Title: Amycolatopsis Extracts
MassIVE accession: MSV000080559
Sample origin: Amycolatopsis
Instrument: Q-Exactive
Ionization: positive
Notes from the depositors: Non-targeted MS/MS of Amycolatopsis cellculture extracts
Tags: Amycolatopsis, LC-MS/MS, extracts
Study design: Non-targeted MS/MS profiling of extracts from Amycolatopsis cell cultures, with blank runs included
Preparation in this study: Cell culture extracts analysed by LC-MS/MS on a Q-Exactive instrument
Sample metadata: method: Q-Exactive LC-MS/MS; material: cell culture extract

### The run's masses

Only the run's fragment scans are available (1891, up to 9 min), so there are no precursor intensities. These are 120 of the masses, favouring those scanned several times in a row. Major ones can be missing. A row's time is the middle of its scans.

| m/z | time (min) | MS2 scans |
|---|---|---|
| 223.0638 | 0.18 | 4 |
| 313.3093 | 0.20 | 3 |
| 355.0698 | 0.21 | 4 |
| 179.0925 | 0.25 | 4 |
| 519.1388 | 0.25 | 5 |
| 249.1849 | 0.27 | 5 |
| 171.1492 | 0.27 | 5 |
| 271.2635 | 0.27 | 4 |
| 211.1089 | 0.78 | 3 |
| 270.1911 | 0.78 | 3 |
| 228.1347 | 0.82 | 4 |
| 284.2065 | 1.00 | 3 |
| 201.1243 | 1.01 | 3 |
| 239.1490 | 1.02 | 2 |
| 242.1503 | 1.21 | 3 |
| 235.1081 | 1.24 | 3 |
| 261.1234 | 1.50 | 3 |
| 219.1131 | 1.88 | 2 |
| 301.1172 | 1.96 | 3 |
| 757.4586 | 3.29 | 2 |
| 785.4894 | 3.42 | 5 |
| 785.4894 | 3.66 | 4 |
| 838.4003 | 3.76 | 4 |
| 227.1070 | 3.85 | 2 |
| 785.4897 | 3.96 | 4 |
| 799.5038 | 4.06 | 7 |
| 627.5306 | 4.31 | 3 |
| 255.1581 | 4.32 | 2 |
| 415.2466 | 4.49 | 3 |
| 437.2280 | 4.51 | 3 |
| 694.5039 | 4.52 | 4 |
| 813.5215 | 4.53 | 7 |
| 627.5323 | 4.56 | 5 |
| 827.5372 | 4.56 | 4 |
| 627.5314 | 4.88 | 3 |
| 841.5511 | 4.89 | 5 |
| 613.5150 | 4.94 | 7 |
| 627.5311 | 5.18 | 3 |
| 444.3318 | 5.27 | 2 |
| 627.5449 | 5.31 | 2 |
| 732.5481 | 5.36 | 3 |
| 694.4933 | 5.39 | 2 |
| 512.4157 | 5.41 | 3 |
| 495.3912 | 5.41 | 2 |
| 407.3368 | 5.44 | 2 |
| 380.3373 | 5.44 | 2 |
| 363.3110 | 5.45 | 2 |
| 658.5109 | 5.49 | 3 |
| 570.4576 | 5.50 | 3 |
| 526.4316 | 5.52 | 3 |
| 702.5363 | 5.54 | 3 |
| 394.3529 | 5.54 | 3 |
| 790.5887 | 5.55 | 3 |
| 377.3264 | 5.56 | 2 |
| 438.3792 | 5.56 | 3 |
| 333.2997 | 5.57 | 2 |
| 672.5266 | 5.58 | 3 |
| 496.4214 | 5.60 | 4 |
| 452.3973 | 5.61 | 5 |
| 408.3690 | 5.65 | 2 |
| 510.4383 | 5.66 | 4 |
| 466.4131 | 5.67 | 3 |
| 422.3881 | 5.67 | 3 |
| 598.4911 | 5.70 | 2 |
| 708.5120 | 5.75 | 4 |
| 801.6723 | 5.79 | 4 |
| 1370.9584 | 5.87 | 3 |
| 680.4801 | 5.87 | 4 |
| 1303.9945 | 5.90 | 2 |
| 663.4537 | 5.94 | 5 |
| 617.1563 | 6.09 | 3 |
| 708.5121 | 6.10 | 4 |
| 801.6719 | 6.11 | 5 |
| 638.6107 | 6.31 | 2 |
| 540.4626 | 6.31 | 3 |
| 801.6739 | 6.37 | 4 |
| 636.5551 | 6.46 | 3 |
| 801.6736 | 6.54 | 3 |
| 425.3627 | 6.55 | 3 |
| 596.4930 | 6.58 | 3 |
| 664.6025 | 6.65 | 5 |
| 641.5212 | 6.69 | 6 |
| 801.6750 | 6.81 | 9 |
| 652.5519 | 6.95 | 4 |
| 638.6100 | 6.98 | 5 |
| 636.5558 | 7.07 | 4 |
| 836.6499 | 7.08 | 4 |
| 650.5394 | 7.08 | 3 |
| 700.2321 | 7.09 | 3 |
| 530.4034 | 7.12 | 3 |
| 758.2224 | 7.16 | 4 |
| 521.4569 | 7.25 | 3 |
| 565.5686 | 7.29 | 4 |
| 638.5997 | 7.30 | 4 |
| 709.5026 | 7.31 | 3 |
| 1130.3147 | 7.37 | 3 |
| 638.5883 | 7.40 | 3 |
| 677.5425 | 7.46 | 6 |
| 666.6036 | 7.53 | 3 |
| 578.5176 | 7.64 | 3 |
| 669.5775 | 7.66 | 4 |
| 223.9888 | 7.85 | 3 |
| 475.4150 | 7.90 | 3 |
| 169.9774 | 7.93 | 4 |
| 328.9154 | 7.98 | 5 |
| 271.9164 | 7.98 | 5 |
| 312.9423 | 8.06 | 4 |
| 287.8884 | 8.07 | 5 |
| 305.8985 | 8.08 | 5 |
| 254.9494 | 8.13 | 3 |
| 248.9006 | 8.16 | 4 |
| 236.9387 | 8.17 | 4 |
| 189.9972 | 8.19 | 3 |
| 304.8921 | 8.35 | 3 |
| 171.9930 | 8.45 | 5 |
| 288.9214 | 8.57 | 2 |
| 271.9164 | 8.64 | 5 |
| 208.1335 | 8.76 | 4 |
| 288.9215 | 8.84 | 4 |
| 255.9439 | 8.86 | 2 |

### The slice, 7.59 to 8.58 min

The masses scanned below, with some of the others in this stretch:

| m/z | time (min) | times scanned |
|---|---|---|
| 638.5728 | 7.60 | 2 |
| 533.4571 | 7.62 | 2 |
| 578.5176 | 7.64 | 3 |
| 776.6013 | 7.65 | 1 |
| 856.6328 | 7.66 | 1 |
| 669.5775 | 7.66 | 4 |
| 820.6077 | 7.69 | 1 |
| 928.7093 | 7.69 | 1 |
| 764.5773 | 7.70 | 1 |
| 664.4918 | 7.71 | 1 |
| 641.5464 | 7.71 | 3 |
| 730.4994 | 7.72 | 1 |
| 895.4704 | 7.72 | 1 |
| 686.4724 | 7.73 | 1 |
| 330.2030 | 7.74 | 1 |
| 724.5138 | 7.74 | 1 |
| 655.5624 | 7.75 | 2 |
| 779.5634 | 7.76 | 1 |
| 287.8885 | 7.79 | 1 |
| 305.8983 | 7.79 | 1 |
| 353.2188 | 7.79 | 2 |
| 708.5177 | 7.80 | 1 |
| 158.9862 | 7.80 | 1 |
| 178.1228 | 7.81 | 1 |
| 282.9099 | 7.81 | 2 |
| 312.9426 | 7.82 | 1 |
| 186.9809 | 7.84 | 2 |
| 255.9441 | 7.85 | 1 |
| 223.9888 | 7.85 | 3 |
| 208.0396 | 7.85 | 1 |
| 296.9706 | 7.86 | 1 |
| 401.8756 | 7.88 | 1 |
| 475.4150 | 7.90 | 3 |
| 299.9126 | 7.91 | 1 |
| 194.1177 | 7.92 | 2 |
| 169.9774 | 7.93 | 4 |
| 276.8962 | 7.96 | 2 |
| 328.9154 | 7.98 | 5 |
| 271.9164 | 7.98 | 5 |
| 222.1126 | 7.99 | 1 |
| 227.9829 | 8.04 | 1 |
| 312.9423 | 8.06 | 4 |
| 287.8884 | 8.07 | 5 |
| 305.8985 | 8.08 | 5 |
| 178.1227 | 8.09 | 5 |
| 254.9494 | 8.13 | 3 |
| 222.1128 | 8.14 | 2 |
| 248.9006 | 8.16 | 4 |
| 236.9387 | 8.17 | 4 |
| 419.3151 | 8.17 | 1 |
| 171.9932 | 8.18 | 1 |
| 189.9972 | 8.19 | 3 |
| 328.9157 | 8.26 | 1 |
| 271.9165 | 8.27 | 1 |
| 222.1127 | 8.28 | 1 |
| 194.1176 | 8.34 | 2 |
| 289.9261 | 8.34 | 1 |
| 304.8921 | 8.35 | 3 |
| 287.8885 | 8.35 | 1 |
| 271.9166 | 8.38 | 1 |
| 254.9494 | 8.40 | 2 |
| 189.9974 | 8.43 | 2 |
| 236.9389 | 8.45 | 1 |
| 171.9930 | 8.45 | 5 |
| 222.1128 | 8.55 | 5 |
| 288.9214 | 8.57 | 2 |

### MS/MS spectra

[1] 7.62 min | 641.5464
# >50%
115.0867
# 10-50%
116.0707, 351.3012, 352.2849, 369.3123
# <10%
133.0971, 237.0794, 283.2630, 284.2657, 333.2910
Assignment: Likely formula C37H72N2O6 ([M+H]+, ion C37H73N2O6+). (p = 0.96). Class: Carboxylic acids and derivatives.
Ranked candidates for C37H72N2O6 [M+H]+:
CCCCCCCCCCCCCC(O)CC(=O)OC(CCCCCCCCCCCCC)CC(=O)NC(CCCN)C(=O)O (in silico) (0.12)
CC(C)CCCCCCCCCCC(O)CC(=O)OC(CCCCCCCCCCC(C)C)CC(=O)NC(CCCN)C(=O)O (in silico) (0.05)
none of these (0.83)
Annotated peaks:
369.3123: C21H41N2O3+
352.2849: C21H38NO3+
351.3012: C21H39N2O2+
333.2910: C21H37N2O+
283.2630: C18H35O2+
116.0707: C5H10NO2+
115.0867: C5H11N2O+

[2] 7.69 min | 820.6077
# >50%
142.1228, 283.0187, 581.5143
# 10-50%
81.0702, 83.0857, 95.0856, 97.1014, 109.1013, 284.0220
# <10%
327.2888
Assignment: Low-mass fragments fit 142.1228 C8H16NO+, 109.1013 C8H13+, 97.1014 C7H13+, 95.0856 C7H11+, 83.0857 C6H11+, 81.0702 C6H9+.

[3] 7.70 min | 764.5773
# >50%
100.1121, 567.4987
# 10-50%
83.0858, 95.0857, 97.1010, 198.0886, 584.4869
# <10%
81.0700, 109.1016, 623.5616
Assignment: Low-mass fragments fit 109.1016 C8H13+, 100.1121 C6H14N+, 97.1010 C7H13+, 95.0857 C7H11+, 83.0858 C6H11+, 81.0700 C6H9+.

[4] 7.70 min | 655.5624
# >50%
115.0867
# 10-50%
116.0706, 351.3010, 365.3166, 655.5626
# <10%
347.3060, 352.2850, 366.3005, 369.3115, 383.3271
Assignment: Likely formula C38H74N2O6 ([M+H]+, ion C38H75N2O6+). (p = 0.98). Class: Carboxylic acids and derivatives.
Ranked candidates for C38H74N2O6 [M+H]+:
CC(C)CCCCCCCCCCCC(CC(=O)NC(CCCN)C(=O)O)OC(=O)CC(O)CCCCCCCCCCC(C)C (in silico) (0.09)
CC(C)CCCCCCCCCCCC(O)CC(=O)NC(CCCNC(=O)CC(O)CCCCCCCCCCC(C)C)C(=O)O (in silico) (0.03)
none of these (0.88)
Annotated peaks:
655.5626: C38H75N2O6+ precursor
383.3271: C22H43N2O3+
369.3115: C21H41N2O3+
366.3005: C22H40NO3+
365.3166: C22H41N2O2+
351.3010: C21H39N2O2+
347.3060: C22H39N2O+
116.0706: C5H10NO2+
115.0867: C5H11N2O+

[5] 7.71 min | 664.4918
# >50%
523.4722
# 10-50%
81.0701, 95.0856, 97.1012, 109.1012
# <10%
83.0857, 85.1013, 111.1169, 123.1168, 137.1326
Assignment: PE 30:0, C35H70NO8P, [M+H]+; phosphatidylethanolamine by its class-specific fragments. Sum composition; the individual chains are not resolved.
Annotated peaks:
523.4722: C33H63O4+
137.1326: C10H17+
123.1168: C9H15+
111.1169: C8H15+
109.1012: C8H13+
97.1012: C7H13+
95.0856: C7H11+
85.1013: C6H13+
83.0857: C6H11+
81.0701: C6H9+

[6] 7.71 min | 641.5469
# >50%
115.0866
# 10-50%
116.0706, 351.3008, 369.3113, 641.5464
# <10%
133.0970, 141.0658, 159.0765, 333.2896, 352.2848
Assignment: Likely formula C37H72N2O6 ([M+H]+, ion C37H73N2O6+). (p = 0.96). Class: Carboxylic acids and derivatives.
Ranked candidates for C37H72N2O6 [M+H]+:
CCCCCCCCCCCCCC(O)CC(=O)OC(CCCCCCCCCCCCC)CC(=O)NC(CCCN)C(=O)O (in silico) (0.12)
CC(C)CCCCCCCCCCC(O)CC(=O)OC(CCCCCCCCCCC(C)C)CC(=O)NC(CCCN)C(=O)O (in silico) (0.05)
none of these (0.83)
Annotated peaks:
641.5464: C37H73N2O6+ precursor
369.3113: C21H41N2O3+
352.2848: C21H38NO3+
351.3008: C21H39N2O2+
333.2896: C21H37N2O+
116.0706: C5H10NO2+
115.0866: C5H11N2O+

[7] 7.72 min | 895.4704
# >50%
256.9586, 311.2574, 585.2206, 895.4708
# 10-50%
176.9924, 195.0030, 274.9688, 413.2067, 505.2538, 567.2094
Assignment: No confident match or formula.

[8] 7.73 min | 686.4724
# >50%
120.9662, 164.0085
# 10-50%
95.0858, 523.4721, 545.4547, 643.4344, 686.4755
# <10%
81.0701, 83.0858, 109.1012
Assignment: Appears at about the same time as scan 5, and the two masses fit one molecule, C35H70NO8P, as [M+H]+ there and [M+Na]+ here. The ion is then C35H70NNaO8P+.
Annotated peaks:
686.4755: C35H70NNaO8P+ precursor
643.4344: C33H65NaO8P+
545.4547: C33H62NaO4+
164.0085: C2H8NNaO4P+
109.1012: C8H13+
95.0858: C7H11+
83.0858: C6H11+
81.0701: C6H9+

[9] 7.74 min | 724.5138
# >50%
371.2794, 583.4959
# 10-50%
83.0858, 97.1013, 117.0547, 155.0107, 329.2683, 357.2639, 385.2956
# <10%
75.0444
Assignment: Losses from the precursor: C2H8NO4P to 583.4959. Low-mass fragments fit 117.0547 C5H9O3+, 97.1013 C7H13+, 83.0858 C6H11+, 75.0444 C3H7O2+. Ranked ion formulas (unconfirmed): C37H75NO10P+ 0.48; C44H70NO7+ 0.23.

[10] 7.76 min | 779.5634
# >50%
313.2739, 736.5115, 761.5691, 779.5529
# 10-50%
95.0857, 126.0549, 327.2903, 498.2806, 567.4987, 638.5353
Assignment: Low-mass fragments fit 95.0857 C7H11+.

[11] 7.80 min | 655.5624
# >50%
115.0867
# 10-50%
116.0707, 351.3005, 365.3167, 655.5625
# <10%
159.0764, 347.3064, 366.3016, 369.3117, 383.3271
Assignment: Likely formula C38H74N2O6 ([M+H]+, ion C38H75N2O6+). (p = 0.98).
Ranked candidates for C38H74N2O6 [M+H]+:
CC(C)CCCCCCCCCCCC(CC(=O)NC(CCCN)C(=O)O)OC(=O)CC(O)CCCCCCCCCCC(C)C (in silico) (0.09)
CC(C)CCCCCCCCCCCC(O)CC(=O)NC(CCCNC(=O)CC(O)CCCCCCCCCCC(C)C)C(=O)O (in silico) (0.03)
none of these (0.88)
Annotated peaks:
655.5625: C38H75N2O6+ precursor
383.3271: C22H43N2O3+
369.3117: C21H41N2O3+
366.3016: C22H40NO3+
365.3167: C22H41N2O2+
351.3005: C21H39N2O2+
347.3064: C22H39N2O+
116.0707: C5H10NO2+
115.0867: C5H11N2O+

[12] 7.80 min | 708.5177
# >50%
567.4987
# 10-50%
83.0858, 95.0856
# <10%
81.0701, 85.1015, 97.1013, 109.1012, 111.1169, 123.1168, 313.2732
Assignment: Ion formula C37H75NO9P+; adduct and structure open. (p = 0.96).
Annotated peaks:
567.4987: C35H67O5+
313.2732: C19H37O3+
123.1168: C9H15+
109.1012: C8H13+
97.1013: C7H13+
95.0856: C7H11+
85.1015: C6H13+
83.0858: C6H11+
81.0701: C6H9+

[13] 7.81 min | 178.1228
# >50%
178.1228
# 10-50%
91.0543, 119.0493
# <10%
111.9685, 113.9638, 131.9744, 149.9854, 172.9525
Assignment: Ion formula C11H16NO+; adduct and structure open. (p = 1.00).
Ranked candidates for C11H16NO [M]+:
trimethyl(phenacyl)azanium, C[N+](C)(C)CC(=O)c1ccccc1 (0.31)
none of these (0.69)
Annotated peaks:
178.1228: C11H16NO+ precursor
119.0493: C8H7O+
91.0543: C7H7+

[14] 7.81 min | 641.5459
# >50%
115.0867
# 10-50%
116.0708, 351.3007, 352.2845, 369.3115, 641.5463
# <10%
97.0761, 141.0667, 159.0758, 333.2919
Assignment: Likely formula C37H72N2O6 ([M+H]+, ion C37H73N2O6+). (p = 0.96). Class: Carboxylic acids and derivatives.
Ranked candidates for C37H72N2O6 [M+H]+:
CCCCCCCCCCCCCC(O)CC(=O)OC(CCCCCCCCCCCCC)CC(=O)NC(CCCN)C(=O)O (in silico) (0.12)
CC(C)CCCCCCCCCCC(O)CC(=O)OC(CCCCCCCCCCC(C)C)CC(=O)NC(CCCN)C(=O)O (in silico) (0.05)
none of these (0.83)
Annotated peaks:
641.5463: C37H73N2O6+ precursor
369.3115: C21H41N2O3+
352.2845: C21H38NO3+
351.3007: C21H39N2O2+
116.0708: C5H10NO2+
115.0867: C5H11N2O+

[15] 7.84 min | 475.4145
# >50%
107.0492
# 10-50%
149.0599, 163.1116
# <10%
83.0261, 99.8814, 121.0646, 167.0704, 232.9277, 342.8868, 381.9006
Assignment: Ion formula C31H55O3+; adduct and structure open. (p = 1.00). Class: Fatty Acyls.
Annotated peaks:
167.0704: C9H11O3+
163.1116: C11H15O+
149.0599: C9H9O2+
107.0492: C7H7O+

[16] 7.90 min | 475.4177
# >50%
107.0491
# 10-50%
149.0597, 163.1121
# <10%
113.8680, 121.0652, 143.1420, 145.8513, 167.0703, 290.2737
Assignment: Ion formula C31H55O3+; adduct and structure open. (p = 1.00). Class: Fatty Acyls.
Annotated peaks:
163.1121: C11H15O+
149.0597: C9H9O2+
107.0491: C7H7O+

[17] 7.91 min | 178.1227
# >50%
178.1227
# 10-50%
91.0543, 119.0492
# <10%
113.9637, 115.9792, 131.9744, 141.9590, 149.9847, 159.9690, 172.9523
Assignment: Ion formula C11H16NO+; adduct and structure open. (p = 1.00).
Ranked candidates for C11H16NO [M]+:
[(E)-2-(4-hydroxyphenyl)ethenyl]-trimethylazanium, C[N+](C)(C)C=Cc1ccc(O)cc1 (0.12)
trimethyl(phenacyl)azanium, C[N+](C)(C)CC(=O)c1ccccc1 (0.10)
trimethyl-(4-methylbenzoyl)azanium, Cc1ccc(C(=O)[N+](C)(C)C)cc1 (0.06)
(2-formylphenyl)methyl-trimethylazanium, C[N+](C)(C)Cc1ccccc1C=O (0.05)
none of these (0.67)
Annotated peaks:
178.1227: C11H16NO+ precursor
119.0492: C8H7O+
91.0543: C7H7+

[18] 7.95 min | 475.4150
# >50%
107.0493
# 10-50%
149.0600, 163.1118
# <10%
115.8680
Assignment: Ion formula C31H55O3+; adduct and structure open. (p = 1.00).
Annotated peaks:
163.1118: C11H15O+
149.0600: C9H9O2+
107.0493: C7H7O+

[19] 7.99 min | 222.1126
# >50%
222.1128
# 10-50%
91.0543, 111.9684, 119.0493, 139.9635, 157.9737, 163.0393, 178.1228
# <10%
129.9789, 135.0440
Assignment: Ion formula C12H16NO3+; adduct and structure open. (p = 0.97).
Annotated peaks:
222.1128: C12H16NO3+ precursor
178.1228: C11H16NO+
163.0393: C9H7O3+
135.0440: C8H7O2+
119.0493: C8H7O+
91.0543: C7H7+

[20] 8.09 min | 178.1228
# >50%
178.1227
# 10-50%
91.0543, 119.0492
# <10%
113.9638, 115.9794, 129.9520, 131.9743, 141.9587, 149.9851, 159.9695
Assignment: Ion formula C11H16NO+; adduct and structure open. (p = 1.00).
Ranked candidates for C11H16NO [M]+:
[(E)-2-(4-hydroxyphenyl)ethenyl]-trimethylazanium, C[N+](C)(C)C=Cc1ccc(O)cc1 (0.12)
trimethyl(phenacyl)azanium, C[N+](C)(C)CC(=O)c1ccccc1 (0.10)
trimethyl-(4-methylbenzoyl)azanium, Cc1ccc(C(=O)[N+](C)(C)C)cc1 (0.06)
(2-formylphenyl)methyl-trimethylazanium, C[N+](C)(C)Cc1ccccc1C=O (0.05)
none of these (0.67)
Annotated peaks:
178.1227: C11H16NO+ precursor
119.0492: C8H7O+
91.0543: C7H7+

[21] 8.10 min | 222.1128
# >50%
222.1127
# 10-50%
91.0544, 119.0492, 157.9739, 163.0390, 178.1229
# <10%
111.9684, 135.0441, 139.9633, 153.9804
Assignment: Ion formula C12H16NO3+; adduct and structure open. (p = 1.00).
Annotated peaks:
222.1127: C12H16NO3+ precursor
178.1229: C11H16NO+
163.0390: C9H7O3+
135.0441: C8H7O2+
119.0492: C8H7O+
91.0544: C7H7+

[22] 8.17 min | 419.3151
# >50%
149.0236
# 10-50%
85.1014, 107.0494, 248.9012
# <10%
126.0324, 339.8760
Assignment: Likely formula C26H42O4 ([M+H]+, ion C26H43O4+). (p = 0.93). Class: Benzene and substituted derivatives.
Annotated peaks:
149.0236: C8H5O3+
107.0494: C7H7O+
85.1014: C6H13+

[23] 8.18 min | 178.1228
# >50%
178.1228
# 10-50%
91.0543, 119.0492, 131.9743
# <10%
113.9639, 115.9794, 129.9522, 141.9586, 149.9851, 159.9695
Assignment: Ion formula C11H16NO+; adduct and structure open. (p = 1.00).
Ranked candidates for C11H16NO [M]+:
[(E)-2-(4-hydroxyphenyl)ethenyl]-trimethylazanium, C[N+](C)(C)C=Cc1ccc(O)cc1 (0.12)
trimethyl(phenacyl)azanium, C[N+](C)(C)CC(=O)c1ccccc1 (0.10)
trimethyl-(4-methylbenzoyl)azanium, Cc1ccc(C(=O)[N+](C)(C)C)cc1 (0.06)
(2-formylphenyl)methyl-trimethylazanium, C[N+](C)(C)Cc1ccccc1C=O (0.05)
none of these (0.67)
Annotated peaks:
178.1228: C11H16NO+ precursor
119.0492: C8H7O+
91.0543: C7H7+

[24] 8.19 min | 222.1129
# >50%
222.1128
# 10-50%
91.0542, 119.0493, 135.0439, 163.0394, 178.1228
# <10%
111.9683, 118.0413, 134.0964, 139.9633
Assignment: Ion formula C12H16NO3+; adduct and structure open. (p = 1.00).
Annotated peaks:
222.1128: C12H16NO3+ precursor
178.1228: C11H16NO+
163.0394: C9H7O3+
135.0439: C8H7O2+
134.0964: C9H12N+
119.0493: C8H7O+
91.0542: C7H7+

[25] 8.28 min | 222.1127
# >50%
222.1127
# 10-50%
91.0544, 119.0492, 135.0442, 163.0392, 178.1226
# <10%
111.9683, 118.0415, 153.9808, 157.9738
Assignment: Ion formula C12H16NO3+; adduct and structure open. (p = 1.00).
Annotated peaks:
222.1127: C12H16NO3+ precursor
178.1226: C11H16NO+
163.0392: C9H7O3+
135.0442: C8H7O2+
119.0492: C8H7O+
91.0544: C7H7+

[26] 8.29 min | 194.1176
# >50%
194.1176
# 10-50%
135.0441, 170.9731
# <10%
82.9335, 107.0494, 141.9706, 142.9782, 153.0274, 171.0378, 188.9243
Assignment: Ion formula C11H16NO2+; adduct and structure open. (p = 0.99).
Annotated peaks:
194.1176: C11H16NO2+ precursor
135.0441: C8H7O2+
107.0494: C7H7O+

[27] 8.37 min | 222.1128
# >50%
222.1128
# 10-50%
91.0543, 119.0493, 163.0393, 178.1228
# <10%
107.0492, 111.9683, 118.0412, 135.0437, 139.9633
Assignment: Ion formula C12H16NO3+; adduct and structure open. (p = 1.00).
Annotated peaks:
222.1128: C12H16NO3+ precursor
178.1228: C11H16NO+
163.0393: C9H7O3+
135.0437: C8H7O2+
119.0493: C8H7O+
91.0543: C7H7+

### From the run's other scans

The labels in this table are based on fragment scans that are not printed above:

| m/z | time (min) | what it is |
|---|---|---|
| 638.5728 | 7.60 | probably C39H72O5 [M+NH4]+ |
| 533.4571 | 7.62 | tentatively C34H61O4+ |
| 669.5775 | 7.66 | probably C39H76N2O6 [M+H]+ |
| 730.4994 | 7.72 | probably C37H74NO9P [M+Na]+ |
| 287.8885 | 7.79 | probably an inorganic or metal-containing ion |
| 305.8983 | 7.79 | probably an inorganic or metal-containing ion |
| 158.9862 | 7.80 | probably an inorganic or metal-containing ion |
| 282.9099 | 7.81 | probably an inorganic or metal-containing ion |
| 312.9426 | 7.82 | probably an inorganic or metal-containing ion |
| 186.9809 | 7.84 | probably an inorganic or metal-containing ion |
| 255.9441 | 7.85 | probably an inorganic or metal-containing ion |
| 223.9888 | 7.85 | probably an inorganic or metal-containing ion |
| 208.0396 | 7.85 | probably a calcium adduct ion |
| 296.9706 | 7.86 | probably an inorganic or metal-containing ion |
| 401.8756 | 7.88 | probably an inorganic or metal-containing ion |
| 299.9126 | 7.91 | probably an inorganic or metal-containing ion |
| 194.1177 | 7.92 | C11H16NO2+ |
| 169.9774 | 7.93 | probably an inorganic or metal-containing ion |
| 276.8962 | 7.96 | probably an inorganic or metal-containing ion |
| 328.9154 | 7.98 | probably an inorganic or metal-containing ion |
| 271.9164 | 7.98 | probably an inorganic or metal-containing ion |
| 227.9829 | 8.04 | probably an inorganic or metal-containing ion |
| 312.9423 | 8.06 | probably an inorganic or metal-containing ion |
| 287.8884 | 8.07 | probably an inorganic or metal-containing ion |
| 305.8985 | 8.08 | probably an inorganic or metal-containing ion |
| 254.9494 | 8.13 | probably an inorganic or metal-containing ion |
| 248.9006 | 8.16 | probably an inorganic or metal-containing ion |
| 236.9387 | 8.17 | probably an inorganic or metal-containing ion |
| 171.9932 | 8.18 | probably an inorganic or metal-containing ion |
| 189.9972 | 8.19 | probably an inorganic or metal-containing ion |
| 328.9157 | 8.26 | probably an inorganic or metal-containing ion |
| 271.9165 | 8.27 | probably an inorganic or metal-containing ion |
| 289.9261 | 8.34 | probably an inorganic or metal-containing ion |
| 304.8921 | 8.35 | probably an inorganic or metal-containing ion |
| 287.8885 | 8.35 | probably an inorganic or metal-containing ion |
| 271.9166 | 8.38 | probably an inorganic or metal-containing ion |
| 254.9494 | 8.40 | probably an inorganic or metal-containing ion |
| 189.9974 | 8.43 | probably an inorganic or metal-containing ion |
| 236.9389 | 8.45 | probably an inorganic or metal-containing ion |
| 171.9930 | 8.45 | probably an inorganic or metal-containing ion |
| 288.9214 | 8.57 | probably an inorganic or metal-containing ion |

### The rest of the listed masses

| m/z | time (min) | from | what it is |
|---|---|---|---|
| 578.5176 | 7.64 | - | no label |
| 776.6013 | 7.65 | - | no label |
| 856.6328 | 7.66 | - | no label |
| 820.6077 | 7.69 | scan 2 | no label |
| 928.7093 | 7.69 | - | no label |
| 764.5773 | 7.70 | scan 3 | no label |
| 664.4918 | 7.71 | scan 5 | PE 30:0, C35H70NO8P [M+H]+ |
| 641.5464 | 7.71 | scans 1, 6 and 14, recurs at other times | probably C37H72N2O6 [M+H]+ (perhaps background, or a peak's tail) |
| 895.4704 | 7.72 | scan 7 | no label |
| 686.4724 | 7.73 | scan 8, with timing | probably [M+Na]+ of the molecule that gives 664.4918 (PE 30:0) |
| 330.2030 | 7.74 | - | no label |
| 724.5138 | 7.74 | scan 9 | no label |
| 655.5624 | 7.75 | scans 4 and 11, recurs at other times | probably C38H74N2O6 [M+H]+ (perhaps background, or a peak's tail) |
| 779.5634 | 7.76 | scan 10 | no label |
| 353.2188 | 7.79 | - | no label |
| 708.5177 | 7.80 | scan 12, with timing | probably [M+H]+ of the molecule that gives 730.4994 (C37H74NO9P) |
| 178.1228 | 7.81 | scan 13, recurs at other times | C11H16NO+ (perhaps background, or a peak's tail) |
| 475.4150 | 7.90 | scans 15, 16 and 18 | C31H55O3+ |
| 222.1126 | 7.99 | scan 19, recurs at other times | C12H16NO3+ (perhaps background, or a peak's tail) |
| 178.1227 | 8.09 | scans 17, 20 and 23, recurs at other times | C11H16NO+ (perhaps background, or a peak's tail) |
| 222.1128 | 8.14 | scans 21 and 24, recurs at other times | C12H16NO3+ (perhaps background, or a peak's tail) |
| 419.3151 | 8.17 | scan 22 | probably C26H42O4 [M+H]+ |
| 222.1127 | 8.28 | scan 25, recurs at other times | C12H16NO3+ (perhaps background, or a peak's tail) |
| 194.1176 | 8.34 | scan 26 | C11H16NO2+ |
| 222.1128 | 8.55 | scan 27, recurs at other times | C12H16NO3+ (perhaps background, or a peak's tail) |

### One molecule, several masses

- At 7.71 min, 2 masses probably come from one molecule, PE 30:0 (C35H70NO8P): 664.4918 [M+H]+ and 686.4724 [M+Na]+.
- At 7.72 min, 2 masses probably come from one molecule, C37H74NO9P: 730.4994 [M+Na]+ and 708.5177 [M+H]+.